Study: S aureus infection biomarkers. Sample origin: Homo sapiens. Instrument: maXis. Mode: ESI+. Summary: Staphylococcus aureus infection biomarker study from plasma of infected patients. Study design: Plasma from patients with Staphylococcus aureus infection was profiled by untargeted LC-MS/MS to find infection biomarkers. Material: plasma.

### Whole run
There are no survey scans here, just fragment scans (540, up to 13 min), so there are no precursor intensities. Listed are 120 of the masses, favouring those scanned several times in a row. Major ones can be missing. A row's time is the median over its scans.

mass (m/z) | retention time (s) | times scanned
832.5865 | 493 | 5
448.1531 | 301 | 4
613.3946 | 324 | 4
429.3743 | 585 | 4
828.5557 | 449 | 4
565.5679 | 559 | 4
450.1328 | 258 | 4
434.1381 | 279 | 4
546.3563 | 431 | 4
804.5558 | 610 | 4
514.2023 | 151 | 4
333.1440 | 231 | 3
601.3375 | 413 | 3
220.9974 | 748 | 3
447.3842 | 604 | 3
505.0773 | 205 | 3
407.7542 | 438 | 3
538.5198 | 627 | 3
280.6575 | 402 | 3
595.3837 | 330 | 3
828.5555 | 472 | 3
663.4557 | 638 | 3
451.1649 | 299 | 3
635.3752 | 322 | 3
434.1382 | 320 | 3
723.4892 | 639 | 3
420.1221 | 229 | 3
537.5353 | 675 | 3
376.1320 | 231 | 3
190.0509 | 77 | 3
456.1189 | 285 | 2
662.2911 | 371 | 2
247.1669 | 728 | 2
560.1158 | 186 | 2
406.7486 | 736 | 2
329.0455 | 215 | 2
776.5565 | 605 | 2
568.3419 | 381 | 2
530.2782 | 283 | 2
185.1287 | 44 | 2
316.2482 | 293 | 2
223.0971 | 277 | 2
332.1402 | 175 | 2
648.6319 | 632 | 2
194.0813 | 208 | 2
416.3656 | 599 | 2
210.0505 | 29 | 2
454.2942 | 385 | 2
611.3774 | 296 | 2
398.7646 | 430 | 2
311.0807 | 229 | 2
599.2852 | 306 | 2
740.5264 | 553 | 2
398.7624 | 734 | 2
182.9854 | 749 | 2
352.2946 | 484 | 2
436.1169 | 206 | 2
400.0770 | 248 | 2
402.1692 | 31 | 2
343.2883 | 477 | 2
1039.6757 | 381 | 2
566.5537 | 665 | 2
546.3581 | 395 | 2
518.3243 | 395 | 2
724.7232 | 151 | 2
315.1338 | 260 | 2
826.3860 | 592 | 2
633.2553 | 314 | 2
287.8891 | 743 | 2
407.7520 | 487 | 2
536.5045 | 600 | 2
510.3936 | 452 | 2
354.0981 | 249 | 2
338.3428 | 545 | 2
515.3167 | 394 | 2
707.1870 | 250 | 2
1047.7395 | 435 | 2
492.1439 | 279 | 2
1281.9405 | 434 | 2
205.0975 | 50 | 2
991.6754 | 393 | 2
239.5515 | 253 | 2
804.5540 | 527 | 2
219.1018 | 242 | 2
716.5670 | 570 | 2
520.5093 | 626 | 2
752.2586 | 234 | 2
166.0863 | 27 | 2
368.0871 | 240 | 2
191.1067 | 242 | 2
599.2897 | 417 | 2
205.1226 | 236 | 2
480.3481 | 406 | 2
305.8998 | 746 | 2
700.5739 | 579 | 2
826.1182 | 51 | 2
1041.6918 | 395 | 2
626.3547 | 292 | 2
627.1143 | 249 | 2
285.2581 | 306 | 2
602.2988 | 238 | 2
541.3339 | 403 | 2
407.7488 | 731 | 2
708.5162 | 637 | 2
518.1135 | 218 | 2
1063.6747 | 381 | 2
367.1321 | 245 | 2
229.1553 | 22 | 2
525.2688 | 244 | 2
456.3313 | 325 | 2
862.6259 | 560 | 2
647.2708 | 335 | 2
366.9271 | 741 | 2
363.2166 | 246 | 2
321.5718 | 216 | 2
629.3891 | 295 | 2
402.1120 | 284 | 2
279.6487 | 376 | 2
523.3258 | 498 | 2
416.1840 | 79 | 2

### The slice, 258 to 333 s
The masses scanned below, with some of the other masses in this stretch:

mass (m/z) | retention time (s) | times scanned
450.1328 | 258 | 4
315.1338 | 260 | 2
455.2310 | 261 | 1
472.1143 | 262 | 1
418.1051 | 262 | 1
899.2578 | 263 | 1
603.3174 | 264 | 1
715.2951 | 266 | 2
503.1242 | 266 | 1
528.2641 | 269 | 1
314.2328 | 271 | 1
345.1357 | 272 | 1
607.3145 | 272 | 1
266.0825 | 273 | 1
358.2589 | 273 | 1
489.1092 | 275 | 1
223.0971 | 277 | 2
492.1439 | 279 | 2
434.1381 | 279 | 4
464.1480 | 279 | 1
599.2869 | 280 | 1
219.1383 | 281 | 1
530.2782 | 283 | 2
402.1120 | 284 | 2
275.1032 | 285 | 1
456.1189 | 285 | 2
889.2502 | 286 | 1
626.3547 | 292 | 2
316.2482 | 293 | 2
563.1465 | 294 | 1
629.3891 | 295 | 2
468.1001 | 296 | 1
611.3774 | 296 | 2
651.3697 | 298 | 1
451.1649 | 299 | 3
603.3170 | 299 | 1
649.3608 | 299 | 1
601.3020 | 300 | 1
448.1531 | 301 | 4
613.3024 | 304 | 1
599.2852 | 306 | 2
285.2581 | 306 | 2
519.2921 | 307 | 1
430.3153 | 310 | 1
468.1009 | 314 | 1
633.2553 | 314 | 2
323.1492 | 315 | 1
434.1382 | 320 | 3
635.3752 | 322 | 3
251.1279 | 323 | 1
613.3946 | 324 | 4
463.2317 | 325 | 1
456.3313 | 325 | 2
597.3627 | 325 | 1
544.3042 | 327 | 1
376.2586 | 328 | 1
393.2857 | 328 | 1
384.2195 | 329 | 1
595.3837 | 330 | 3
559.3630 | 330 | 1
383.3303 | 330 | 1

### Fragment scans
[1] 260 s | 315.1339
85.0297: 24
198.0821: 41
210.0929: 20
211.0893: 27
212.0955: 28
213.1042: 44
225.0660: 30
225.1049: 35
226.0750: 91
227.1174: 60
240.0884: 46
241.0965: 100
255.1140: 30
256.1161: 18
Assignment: Precursor loses C2H4O2 to 255.1140. Assigned ions: 241.0965 C14H13N2O2+, 227.1174 C14H15N2O+. Ion C17H19N2O4+, likely [M+H]+ of C17H18N2O4; structure open. Confidence 0.88.

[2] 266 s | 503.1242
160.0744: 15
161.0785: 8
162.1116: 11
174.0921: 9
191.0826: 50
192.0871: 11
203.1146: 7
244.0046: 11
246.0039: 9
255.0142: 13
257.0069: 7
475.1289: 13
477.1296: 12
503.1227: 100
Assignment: Precursor loses CO to 475.1289.

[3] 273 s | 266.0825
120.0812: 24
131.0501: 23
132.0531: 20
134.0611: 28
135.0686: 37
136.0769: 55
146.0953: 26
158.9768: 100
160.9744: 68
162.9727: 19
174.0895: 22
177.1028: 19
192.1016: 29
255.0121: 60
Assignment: By mass alone: 120.0812 C8H10N+. Possible markers: 120.0812 (phenylalanine immonium).

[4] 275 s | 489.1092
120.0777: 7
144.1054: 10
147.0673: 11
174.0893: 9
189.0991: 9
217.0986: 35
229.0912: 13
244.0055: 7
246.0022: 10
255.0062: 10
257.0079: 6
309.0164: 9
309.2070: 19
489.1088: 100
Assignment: No confident match or formula.

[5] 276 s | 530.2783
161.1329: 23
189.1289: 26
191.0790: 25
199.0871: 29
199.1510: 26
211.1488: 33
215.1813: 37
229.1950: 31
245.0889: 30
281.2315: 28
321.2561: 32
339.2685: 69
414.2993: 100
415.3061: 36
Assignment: [M+H]+ of C26H43NO8S; best candidate, uncertain: glycodeoxycholic acid 3-sulfate, CC(CCC(=O)NCC(=O)O)C1CCC2C3CCC4CC(OS(=O)(=O)O)CCC4(C)C3CC(O)C12C. Confidence 0.51. Likely class: Steroids and steroid derivatives. A better scan would help confirm this.
Chance of each structure for C26H43NO8S [M+H]+:
- glycodeoxycholic acid 3-sulfate, CC(CCC(=O)NCC(=O)O)C1CCC2C3CCC4CC(OS(=O)(=O)O)CCC4(C)C3CC(O)C12C: 0.51
- CC(CCC(=O)NCC(=O)O)C1CCC2C3C(O)CC4CC(OS(=O)(=O)O)CCC4(C)C3CCC12C: 0.08
- glycochenodeoxycholic acid 7-sulfate, CC(CCC(=O)NCC(=O)O)C1CCC2C3C(OS(=O)(=O)O)CC4CC(O)CCC4(C)C3CCC12C: 0.04
- not listed: 0.37

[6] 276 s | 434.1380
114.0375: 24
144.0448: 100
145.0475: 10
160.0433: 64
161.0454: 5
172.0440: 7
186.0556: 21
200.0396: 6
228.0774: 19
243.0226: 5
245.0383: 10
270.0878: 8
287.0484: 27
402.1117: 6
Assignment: Peaks explained: 160.0433 C6H10NO2S+, 144.0448 C9H6NO+. Tentatively COC(=O)C(NC(=O)c1c(-c2ccccc2)noc1C)C1NC(C(=O)O)C(C)(C)S1 or a related isomer (C20H23N3O6S, [M+H]+). Confidence 0.52. Likely class: Carboxylic acids and derivatives.
Chance of each structure for C20H23N3O6S [M+H]+:
- COC(=O)C(NC(=O)c1c(-c2ccccc2)noc1C)C1NC(C(=O)O)C(C)(C)S1: 0.27
- not listed: 0.73

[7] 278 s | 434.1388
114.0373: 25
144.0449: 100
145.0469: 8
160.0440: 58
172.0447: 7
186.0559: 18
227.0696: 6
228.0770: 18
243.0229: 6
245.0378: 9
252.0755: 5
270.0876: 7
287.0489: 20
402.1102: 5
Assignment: Assigned ions: 160.0440 C6H10NO2S+, 144.0449 C9H6NO+. Tentatively COC(=O)C(NC(=O)c1c(-c2ccccc2)noc1C)C1NC(C(=O)O)C(C)(C)S1 or a related isomer (C20H23N3O6S, [M+H]+). Confidence 0.52. Likely class: Carboxylic acids and derivatives.
Chance of each structure for C20H23N3O6S [M+H]+:
- COC(=O)C(NC(=O)c1c(-c2ccccc2)noc1C)C1NC(C(=O)O)C(C)(C)S1: 0.27
- not listed: 0.73

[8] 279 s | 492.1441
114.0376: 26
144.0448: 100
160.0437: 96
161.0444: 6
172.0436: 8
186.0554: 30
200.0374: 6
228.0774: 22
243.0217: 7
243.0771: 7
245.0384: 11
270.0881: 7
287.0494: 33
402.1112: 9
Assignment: Fragments: 160.0437 C6H10NO2S+, 144.0448 C9H6NO+, 114.0376 C5H8NS+. Tentative composition C22H26N3O8S+. Confidence 0.69.

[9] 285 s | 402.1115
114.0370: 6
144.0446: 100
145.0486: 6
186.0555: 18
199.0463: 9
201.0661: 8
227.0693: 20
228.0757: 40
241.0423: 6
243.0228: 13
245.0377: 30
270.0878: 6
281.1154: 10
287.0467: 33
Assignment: Fragment formulas: 281.1154 C13H17N2O5+, 245.0377 C12H9N2O2S+, 243.0228 C12H7N2O2S+, 228.0757 C12H10N3O2+, 201.0661 C11H9N2O2+, 144.0446 C9H6NO+. [M+H]+ of C19H19N3O5S; probably oxacillin, Cc1onc(-c2ccccc2)c1C(=O)NC1C(=O)N2C1SC(C)(C)C2C(=O)O or a near isomer. Confidence 0.86. Likely class: Carboxylic acids and derivatives.
Chance of each structure for C19H19N3O5S [M+H]+:
- oxacillin, Cc1onc(-c2ccccc2)c1C(=O)NC1C(=O)N2C1SC(C)(C)C2C(=O)O: 0.38
- Cc1onc(-c2ccccc2)c1C1=NC(C(=O)O)C2SC(C)(C)C(C(=O)O)N12: 0.28
- not listed: 0.34

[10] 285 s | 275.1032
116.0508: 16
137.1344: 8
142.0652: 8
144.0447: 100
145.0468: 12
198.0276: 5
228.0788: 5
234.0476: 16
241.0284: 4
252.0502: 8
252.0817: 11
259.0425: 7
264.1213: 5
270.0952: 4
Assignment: Assigned product ions: 144.0447 C9H6NO+, 116.0508 C8H6N+. Tentative composition C14H15N2O4+. Confidence 0.70.

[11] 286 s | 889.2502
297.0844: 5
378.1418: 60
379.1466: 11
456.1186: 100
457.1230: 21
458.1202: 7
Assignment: Tentatively COC(=O)C(NC(=O)c1c(-c2ccccc2)noc1C)C1NC(C(=O)O)C(C)(C)S1 or a related isomer (C20H23N3O6S, [2M+Na]+). Another ion of the same compound would help confirm this. Confidence 0.51.

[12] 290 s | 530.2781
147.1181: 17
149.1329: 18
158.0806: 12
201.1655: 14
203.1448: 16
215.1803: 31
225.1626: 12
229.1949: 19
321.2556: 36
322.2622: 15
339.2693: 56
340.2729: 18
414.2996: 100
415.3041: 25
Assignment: Assigned product ions: 339.2693 C24H35O+, 229.1949 C17H25+, 215.1803 C16H23+, 149.1329 C11H17+. [M+H]+ of C26H43NO8S; best candidate, uncertain: glycodeoxycholic acid 3-sulfate, CC(CCC(=O)NCC(=O)O)C1CCC2C3CCC4CC(OS(=O)(=O)O)CCC4(C)C3CC(O)C12C. Confidence 0.54. Likely class: Steroids and steroid derivatives.
Chance of each structure for C26H43NO8S [M+H]+:
- glycodeoxycholic acid 3-sulfate, CC(CCC(=O)NCC(=O)O)C1CCC2C3CCC4CC(OS(=O)(=O)O)CCC4(C)C3CC(O)C12C: 0.54
- CC(CCC(=O)NCC(=O)O)C1CCC2C3C(O)CC4CC(OS(=O)(=O)O)CCC4(C)C3CCC12C: 0.09
- glycochenodeoxycholic acid 7-sulfate, CC(CCC(=O)NCC(=O)O)C1CCC2C3C(OS(=O)(=O)O)CC4CC(O)CCC4(C)C3CCC12C: 0.05
- not listed: 0.32

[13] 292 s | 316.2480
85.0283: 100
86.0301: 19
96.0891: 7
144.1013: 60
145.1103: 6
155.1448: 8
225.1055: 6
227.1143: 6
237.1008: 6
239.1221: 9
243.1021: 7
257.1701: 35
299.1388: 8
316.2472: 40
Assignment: Ion formula C17H34NO4+; adduct and structure open. Confidence 0.96. Likely class: Fatty Acyls. A better scan would help confirm this.

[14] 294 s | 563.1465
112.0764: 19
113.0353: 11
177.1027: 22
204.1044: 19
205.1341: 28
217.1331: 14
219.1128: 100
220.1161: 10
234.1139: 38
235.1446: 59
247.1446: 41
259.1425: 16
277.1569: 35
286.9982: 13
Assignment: Fragment formulas: 234.1139 C13H16NO3+, 219.1128 C12H15N2O2+, 205.1341 C12H17N2O+, 177.1027 C10H13N2O+. Tentative composition C26H29Cl2N4O6+. Confidence 0.56.
Chance of each structure for C26H28Cl2N4O6 [M+H]+:
- CC(=O)N1CCN(c2ccc(OCC3COC(CN4C(=O)CNC4=O)(c4ccc(Cl)cc4Cl)O3)cc2)CC1: 0.31
- CC(=O)N1CCN(c2ccc(OCC3COC(c4ccc(Cl)cc4Cl)(C(O)n4cnc(O)c4)O3)cc2)CC1 (in silico): 0.03
- not listed: 0.66

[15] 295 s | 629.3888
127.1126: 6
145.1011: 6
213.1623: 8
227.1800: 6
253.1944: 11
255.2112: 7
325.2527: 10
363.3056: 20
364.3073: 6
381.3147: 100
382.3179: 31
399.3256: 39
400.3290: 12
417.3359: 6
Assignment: Fragment formulas: 399.3256 C27H43O2+, 253.1944 C19H25+. Ion C33H57O11+, likely [M+H]+ of C33H56O11; structure open. Some main peaks are unassigned, so the spectrum may be mixed.

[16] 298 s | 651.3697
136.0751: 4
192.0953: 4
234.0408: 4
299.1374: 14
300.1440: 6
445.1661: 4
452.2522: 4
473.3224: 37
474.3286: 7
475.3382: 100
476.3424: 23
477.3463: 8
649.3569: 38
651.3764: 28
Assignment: Appears at about the same time as scan 15, and together they fit one molecule, C33H56O11, as [M+H]+ there and [M+Na]+ here. That would make the ion C33H56NaO11+.

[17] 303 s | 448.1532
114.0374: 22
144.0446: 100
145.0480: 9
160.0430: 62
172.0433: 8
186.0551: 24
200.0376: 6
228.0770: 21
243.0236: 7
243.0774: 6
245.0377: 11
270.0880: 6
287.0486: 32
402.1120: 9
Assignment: Fragments: 402.1120 C19H20N3O5S+, 287.0486 C14H11N2O3S+, 228.0770 C12H10N3O2+, 160.0430 C6H10NO2S+, 144.0446 C9H6NO+, 114.0374 C5H8NS+. Ion C21H26N3O6S+, likely [M+H]+ of C21H25N3O6S; structure open. Confidence 0.87. Likely class: Carboxylic acids and derivatives.
Chance of each structure for C21H25N3O6S [M+H]+:
- CCOC(=O)C(NC(=O)c1c(-c2ccccc2)noc1C)C1NC(C(=O)O)C(C)(C)S1 (in silico): 0.23
- not listed: 0.77

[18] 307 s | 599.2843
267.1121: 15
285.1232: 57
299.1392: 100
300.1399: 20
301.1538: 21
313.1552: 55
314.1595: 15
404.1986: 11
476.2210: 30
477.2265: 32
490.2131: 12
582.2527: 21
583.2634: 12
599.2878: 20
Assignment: Assigned product ions: 313.1552 C18H21N2O3+, 299.1392 C17H19N2O3+, 285.1232 C16H17N2O3+. Tentatively C=CC1=C(C)C(=Cc2[nH]c(Cc3[nH]c(C=C4NC(=O)C(C)=C4C=C)c(C)c3CCC(=O)O)c(CCC(=O)OC)c2C)NC1=O or a related isomer (C34H38N4O6, [M+H]+). Confidence 0.51. Likely class: Tetrapyrroles and derivatives.
Chance of each structure for C34H38N4O6 [M+H]+:
- C=CC1=C(C)C(=Cc2[nH]c(Cc3[nH]c(C=C4NC(=O)C(C)=C4C=C)c(C)c3CCC(=O)O)c(CCC(=O)OC)c2C)NC1=O: 0.10
- C=CC1=C(C)C(=O)NC1=Cc1[nH]c(Cc2[nH]c(C=C3NC(=O)C(C)=C3C=C)c(C)c2CCC(=O)OC)c(CCC(=O)O)c1C: 0.04
- not listed: 0.86

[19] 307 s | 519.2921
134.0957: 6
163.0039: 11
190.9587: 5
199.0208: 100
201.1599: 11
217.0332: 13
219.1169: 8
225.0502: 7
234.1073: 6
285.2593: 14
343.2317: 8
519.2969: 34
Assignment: Fragment formulas: 285.2593 C21H33+, 199.0208 C6H8NaO6+. [M+Na]+ of C27H44O8; probably Pregnanediol glucuronide, CC(O)C1CCC2C3CCC4CC(OC5OC(C(=O)O)C(O)C(O)C5O)CCC4(C)C3CCC12C or a near isomer. Confidence 0.73. Likely class: Steroids and steroid derivatives.

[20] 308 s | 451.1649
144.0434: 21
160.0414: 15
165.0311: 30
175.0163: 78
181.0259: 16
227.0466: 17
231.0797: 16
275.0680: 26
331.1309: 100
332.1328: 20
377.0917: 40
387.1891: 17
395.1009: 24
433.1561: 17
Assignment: Precursor loses H2O to 433.1561, C4H8 to 395.1009. Assigned ions: 433.1561 C19H31O7P2+, 395.1009 C15H25O8P2+, 377.0917 C15H23O7P2+, 227.0466 C10H12O4P+, 175.0163 C6H8O4P+, 165.0311 C5H10O4P+. Tentative composition C19H33O8P2+. Confidence 0.61.

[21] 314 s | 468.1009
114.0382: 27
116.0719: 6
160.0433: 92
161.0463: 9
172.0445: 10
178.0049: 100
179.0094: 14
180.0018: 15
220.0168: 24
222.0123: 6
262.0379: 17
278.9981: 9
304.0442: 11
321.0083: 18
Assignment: Peaks explained: 160.0433 C6H10NO2S+, 114.0382 C5H8NS+. [M+H]+ of C20H22ClN3O6S; best candidate, uncertain: COC(=O)C(NC(=O)c1c(-c2ccccc2Cl)noc1C)C1NC(C(=O)O)C(C)(C)S1. Confidence 0.67. Likely class: Carboxylic acids and derivatives.
Chance of each structure for C20H22ClN3O6S [M+H]+:
- COC(=O)C(NC(=O)c1c(-c2ccccc2Cl)noc1C)C1NC(C(=O)O)C(C)(C)S1: 0.67
- not listed: 0.33

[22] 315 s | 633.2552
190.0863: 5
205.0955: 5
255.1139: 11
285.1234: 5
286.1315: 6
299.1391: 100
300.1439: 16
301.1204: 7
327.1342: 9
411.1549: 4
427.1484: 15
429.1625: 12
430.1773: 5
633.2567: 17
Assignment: Assigned product ions: 429.1625 C17H25N4O9+, 301.1204 C16H17N2O4+, 299.1391 C17H19N2O3+, 255.1139 C15H15N2O2+. Tentative composition C33H37N4O9+. Confidence 0.66.

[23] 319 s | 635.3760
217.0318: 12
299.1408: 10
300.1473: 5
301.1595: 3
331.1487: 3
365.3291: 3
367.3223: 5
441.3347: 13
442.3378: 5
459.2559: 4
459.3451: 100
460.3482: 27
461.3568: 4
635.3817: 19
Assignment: Precursor loses C6H8O6 to 459.3451. Tentative composition C33H56NaO10+. Confidence 0.52. Likely class: Steroids and steroid derivatives.

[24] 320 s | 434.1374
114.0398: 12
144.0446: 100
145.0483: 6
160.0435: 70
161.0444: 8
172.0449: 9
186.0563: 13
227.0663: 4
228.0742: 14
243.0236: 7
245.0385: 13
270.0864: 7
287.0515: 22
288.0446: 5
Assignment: Fragment formulas: 160.0435 C6H10NO2S+, 144.0446 C9H6NO+. Tentatively COC(=O)C(NC(=O)c1c(-c2ccccc2)noc1C)C1NC(C(=O)O)C(C)(C)S1 or a related isomer (C20H23N3O6S, [M+H]+). Confidence 0.51.
Chance of each structure for C20H23N3O6S [M+H]+:
- COC(=O)C(NC(=O)c1c(-c2ccccc2)noc1C)C1NC(C(=O)O)C(C)(C)S1: 0.24
- not listed: 0.76

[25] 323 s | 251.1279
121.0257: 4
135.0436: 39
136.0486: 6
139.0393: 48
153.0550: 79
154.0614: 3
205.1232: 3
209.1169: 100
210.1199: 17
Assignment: Precursor loses C2H2O to 209.1169. Fragments: 209.1169 C12H17O3+, 153.0550 C8H9O3+, 139.0393 C7H7O3+. Ion C14H19O4+, likely [M+H]+ of C14H18O4; structure open. Confidence 0.79.

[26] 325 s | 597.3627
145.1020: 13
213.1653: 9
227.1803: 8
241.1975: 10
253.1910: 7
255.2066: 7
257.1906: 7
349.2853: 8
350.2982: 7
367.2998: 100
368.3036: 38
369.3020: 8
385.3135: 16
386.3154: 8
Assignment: Assigned product ions: 385.3135 C26H41O2+, 367.2998 C26H39O+, 241.1975 C18H25+, 227.1803 C17H23+, 213.1653 C16H21+, 145.1020 C11H13+. Tentative composition C32H53O10+. Confidence 0.80. Likely class: Steroids and steroid derivatives.

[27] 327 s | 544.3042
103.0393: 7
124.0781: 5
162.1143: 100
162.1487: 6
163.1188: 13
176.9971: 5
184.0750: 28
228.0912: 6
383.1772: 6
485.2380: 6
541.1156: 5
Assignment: By mass alone: 162.1487 C8H20NO2+, 103.0393 C4H7O3+.

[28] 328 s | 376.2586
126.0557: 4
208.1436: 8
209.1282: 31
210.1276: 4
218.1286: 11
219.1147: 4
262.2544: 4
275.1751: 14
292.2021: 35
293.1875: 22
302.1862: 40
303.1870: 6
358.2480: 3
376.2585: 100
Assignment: Fragment formulas: 302.1862 C17H24N3O2+, 293.1875 C16H25N2O3+, 292.2021 C16H26N3O2+, 275.1751 C16H23N2O2+, 218.1286 C12H16N3O+, 209.1282 C11H17N2O2+. [M+H]+ of C21H33N3O3, probably CC(C)(C)C(=O)Nc1cc(NC(=O)C(C)(C)C)cc(NC(=O)C(C)(C)C)c1. Confidence 0.70. Likely class: Benzene and substituted derivatives.
Chance of each structure for C21H33N3O3 [M+H]+:
- CC(C)(C)C(=O)Nc1cc(NC(=O)C(C)(C)C)cc(NC(=O)C(C)(C)C)c1: 0.70
- not listed: 0.30

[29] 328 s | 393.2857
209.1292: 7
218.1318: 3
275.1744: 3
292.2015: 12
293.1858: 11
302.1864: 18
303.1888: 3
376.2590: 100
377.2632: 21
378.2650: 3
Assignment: Appears at about the same time as scan 28, and together they fit one molecule, C21H33N3O3, as [M+H]+ there and [M+NH4]+ here. Precursor loses NH3 to 376.2590. Peaks explained: 376.2590 C21H34N3O3+, 293.1858 C16H25N2O3+, 292.2015 C16H26N3O2+, 209.1292 C11H17N2O2+. [M+NH4]+ of C21H33N3O3; best candidate, uncertain: CC(C)(C)C(=O)Nc1cc(NC(=O)C(C)(C)C)cc(NC(=O)C(C)(C)C)c1. Confidence 0.67. Likely class: Benzene and substituted derivatives.
Chance of each structure for C21H33N3O3 [M+NH4]+:
- CC(C)(C)C(=O)Nc1cc(NC(=O)C(C)(C)C)cc(NC(=O)C(C)(C)C)c1: 0.67
- N-[3,5-bis(2-methylbutanoylamino)phenyl]-2-methylbutanamide, CCC(C)C(=O)Nc1cc(NC(=O)C(C)CC)cc(NC(=O)C(C)CC)c1: 0.05
- not listed: 0.28

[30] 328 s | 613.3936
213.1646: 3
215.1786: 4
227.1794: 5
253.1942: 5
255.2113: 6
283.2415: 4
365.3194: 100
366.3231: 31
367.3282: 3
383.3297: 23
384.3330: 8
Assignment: Fragments: 383.3297 C27H43O+, 255.2113 C19H27+, 253.1942 C19H25+, 227.1794 C17H23+. Ion C33H57O10+, likely [M+H]+ of C33H56O10; structure open. Some main peaks are unassigned, so the spectrum may be mixed.

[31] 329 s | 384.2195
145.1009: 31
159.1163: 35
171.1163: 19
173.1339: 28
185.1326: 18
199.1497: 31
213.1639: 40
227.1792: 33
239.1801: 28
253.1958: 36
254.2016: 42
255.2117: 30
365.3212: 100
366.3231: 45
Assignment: Ion C20H34NO4S+, likely [M+H]+ of C20H33NO4S; structure open. A better scan would help confirm this. Confidence 0.87.

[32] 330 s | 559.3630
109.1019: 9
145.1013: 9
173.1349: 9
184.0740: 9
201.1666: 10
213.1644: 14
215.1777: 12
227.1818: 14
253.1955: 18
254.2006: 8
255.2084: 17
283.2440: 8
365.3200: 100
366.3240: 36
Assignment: Fragment formulas: 365.3200 C27H41+, 253.1955 C19H25+, 227.1818 C17H23+, 213.1644 C16H21+, 145.1013 C11H13+, 109.1019 C8H13+. Tentative composition C33H51O7+. Confidence 0.87. Likely class: Steroids and steroid derivatives.

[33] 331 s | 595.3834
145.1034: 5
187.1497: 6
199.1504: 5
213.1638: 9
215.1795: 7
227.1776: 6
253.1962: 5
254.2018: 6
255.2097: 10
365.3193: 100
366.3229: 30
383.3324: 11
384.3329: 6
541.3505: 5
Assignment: Fragments: 383.3324 C27H43O+, 365.3193 C27H41+, 255.2097 C19H27+, 215.1795 C16H23+, 213.1638 C16H21+, 187.1497 C14H19+. Tentative composition C33H55O9+. Confidence 0.69. Likely class: Steroids and steroid derivatives.
Chance of each structure for C33H56O10 [M+H-H2O]+:
- cholestane-3,7,12,25-tetrol-3-glucuronide, CC(CCCC(C)(C)O)C1CCC2C3C(O)CC4CC(OC5OC(C(=O)O)C(O)C(O)C5O)CCC4(C)C3CC(O)C12C: 0.35
- CC(C)CC(CC(C)C1CCC2C3C(O)CC4CC(O)CCC4(C)C3CC(O)C12C)OC1OC(C(=O)O)C(O)C(O)C1O: 0.04
- not listed: 0.61

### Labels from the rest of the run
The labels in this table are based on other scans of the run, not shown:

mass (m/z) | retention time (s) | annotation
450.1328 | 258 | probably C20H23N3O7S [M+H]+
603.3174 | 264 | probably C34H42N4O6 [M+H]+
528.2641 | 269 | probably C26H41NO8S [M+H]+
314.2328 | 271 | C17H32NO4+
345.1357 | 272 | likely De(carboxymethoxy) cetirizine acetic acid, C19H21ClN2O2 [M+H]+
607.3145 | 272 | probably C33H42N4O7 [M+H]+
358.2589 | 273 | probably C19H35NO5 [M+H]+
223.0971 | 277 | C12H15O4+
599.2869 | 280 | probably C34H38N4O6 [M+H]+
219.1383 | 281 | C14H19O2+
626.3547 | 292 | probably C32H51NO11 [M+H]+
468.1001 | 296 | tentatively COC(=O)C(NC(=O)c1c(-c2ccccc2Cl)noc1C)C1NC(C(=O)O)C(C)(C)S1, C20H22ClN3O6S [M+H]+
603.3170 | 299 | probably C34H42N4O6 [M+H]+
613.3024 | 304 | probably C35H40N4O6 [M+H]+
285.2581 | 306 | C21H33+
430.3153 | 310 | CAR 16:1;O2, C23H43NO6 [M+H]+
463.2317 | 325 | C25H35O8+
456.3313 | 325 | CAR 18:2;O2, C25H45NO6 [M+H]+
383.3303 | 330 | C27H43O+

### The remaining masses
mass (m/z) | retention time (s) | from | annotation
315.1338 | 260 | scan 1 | probably C17H18N2O4 [M+H]+
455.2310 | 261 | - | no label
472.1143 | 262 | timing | probably [M+Na]+ of the molecule that gives 450.1328 (C20H23N3O7S)
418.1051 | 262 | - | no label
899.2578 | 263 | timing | probably [2M+H]+ of the molecule that gives 450.1328 (C20H23N3O7S)
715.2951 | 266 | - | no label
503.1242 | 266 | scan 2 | no label
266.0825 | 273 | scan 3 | no label
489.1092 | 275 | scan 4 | no label
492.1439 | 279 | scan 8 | tentatively C22H26N3O8S+
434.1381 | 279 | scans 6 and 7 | tentatively COC(=O)C(NC(=O)c1c(-c2ccccc2)noc1C)C1NC(C(=O)O)C(C)(C)S1 or an isomer, C20H23N3O6S [M+H]+
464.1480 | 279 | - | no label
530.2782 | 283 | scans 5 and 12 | tentatively glycodeoxycholic acid 3-sulfate, C26H43NO8S [M+H]+
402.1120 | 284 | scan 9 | likely oxacillin or an isomer, C19H19N3O5S [M+H]+
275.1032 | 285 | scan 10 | tentatively C14H15N2O4+
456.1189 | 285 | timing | probably [M+Na]+ of the molecule that gives 889.2502 (C20H23N3O6S)
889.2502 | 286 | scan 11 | tentatively COC(=O)C(NC(=O)c1c(-c2ccccc2)noc1C)C1NC(C(=O)O)C(C)(C)S1 or an isomer, C20H23N3O6S [2M+Na]+
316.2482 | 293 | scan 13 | probably C17H34NO4+
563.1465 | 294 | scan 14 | tentatively C26H29Cl2N4O6+
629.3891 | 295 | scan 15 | probably C33H56O11 [M+H]+ (the spectrum may be mixed)
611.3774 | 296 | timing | probably [M+H-H2O]+ of the molecule that gives 629.3891 (C33H56O11)
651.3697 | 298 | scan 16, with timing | probably [M+Na]+ of the molecule that gives 629.3891 (C33H56O11)
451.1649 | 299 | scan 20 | tentatively C19H33O8P2+
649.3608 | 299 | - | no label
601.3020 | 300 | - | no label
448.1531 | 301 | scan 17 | probably C21H25N3O6S [M+H]+
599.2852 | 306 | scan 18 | tentatively C=CC1=C(C)C(=Cc2[nH]c(Cc3[nH]c(C=C4NC(=O)C(C)=C4C=C)c(C)c3CCC(=O)O)c(CCC(=O)OC)c2C)NC1=O or an isomer, C34H38N4O6 [M+H]+
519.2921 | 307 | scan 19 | likely Pregnanediol glucuronide or an isomer, C27H44O8 [M+Na]+
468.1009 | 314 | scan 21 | tentatively COC(=O)C(NC(=O)c1c(-c2ccccc2Cl)noc1C)C1NC(C(=O)O)C(C)(C)S1, C20H22ClN3O6S [M+H]+
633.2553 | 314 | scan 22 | tentatively C33H37N4O9+
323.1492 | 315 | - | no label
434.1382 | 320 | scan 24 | tentatively COC(=O)C(NC(=O)c1c(-c2ccccc2)noc1C)C1NC(C(=O)O)C(C)(C)S1 or an isomer, C20H23N3O6S [M+H]+
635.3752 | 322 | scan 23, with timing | probably [M+Na]+ of the molecule that gives 613.3946 (C33H56O10)
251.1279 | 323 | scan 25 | probably C14H18O4 [M+H]+
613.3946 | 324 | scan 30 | probably C33H56O10 [M+H]+ (the spectrum may be mixed)
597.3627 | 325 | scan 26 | tentatively C32H53O10+
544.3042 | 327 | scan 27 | no label
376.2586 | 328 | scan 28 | likely CC(C)(C)C(=O)Nc1cc(NC(=O)C(C)(C)C)cc(NC(=O)C(C)(C)C)c1, C21H33N3O3 [M+H]+, usually a lab contaminant
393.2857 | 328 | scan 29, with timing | probably [M+NH4]+ of the molecule that gives 376.2586 (C21H33N3O3), usually a lab contaminant
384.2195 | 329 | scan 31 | probably C20H33NO4S [M+H]+
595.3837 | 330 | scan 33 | tentatively C33H55O9+
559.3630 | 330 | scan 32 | tentatively C33H51O7+

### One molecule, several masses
- At 258 s, 3 masses probably come from one molecule, C20H23N3O7S: 450.1328 [M+H]+, 472.1143 [M+Na]+ and 899.2578 [2M+H]+.
- At 286 s, 2 masses probably come from one molecule, tentatively COC(=O)C(NC(=O)c1c(-c2ccccc2)noc1C)C1NC(C(=O)O)C(C)(C)S1 or an isomer (C20H23N3O6S): 889.2502 [2M+Na]+ and 456.1189 [M+Na]+.
- At 295 s, 3 masses probably come from one molecule, C33H56O11: 629.3891 [M+H]+, 651.3697 [M+Na]+ and 611.3774 [M+H-H2O]+.
- At 324 s, 2 masses probably come from one molecule, C33H56O10: 613.3946 [M+H]+ and 635.3752 [M+Na]+.
- At 328 s, 2 masses probably come from one molecule, likely CC(C)(C)C(=O)Nc1cc(NC(=O)C(C)(C)C)cc(NC(=O)C(C)(C)C)c1 (C21H33N3O3), usually a lab contaminant: 376.2586 [M+H]+ and 393.2857 [M+NH4]+.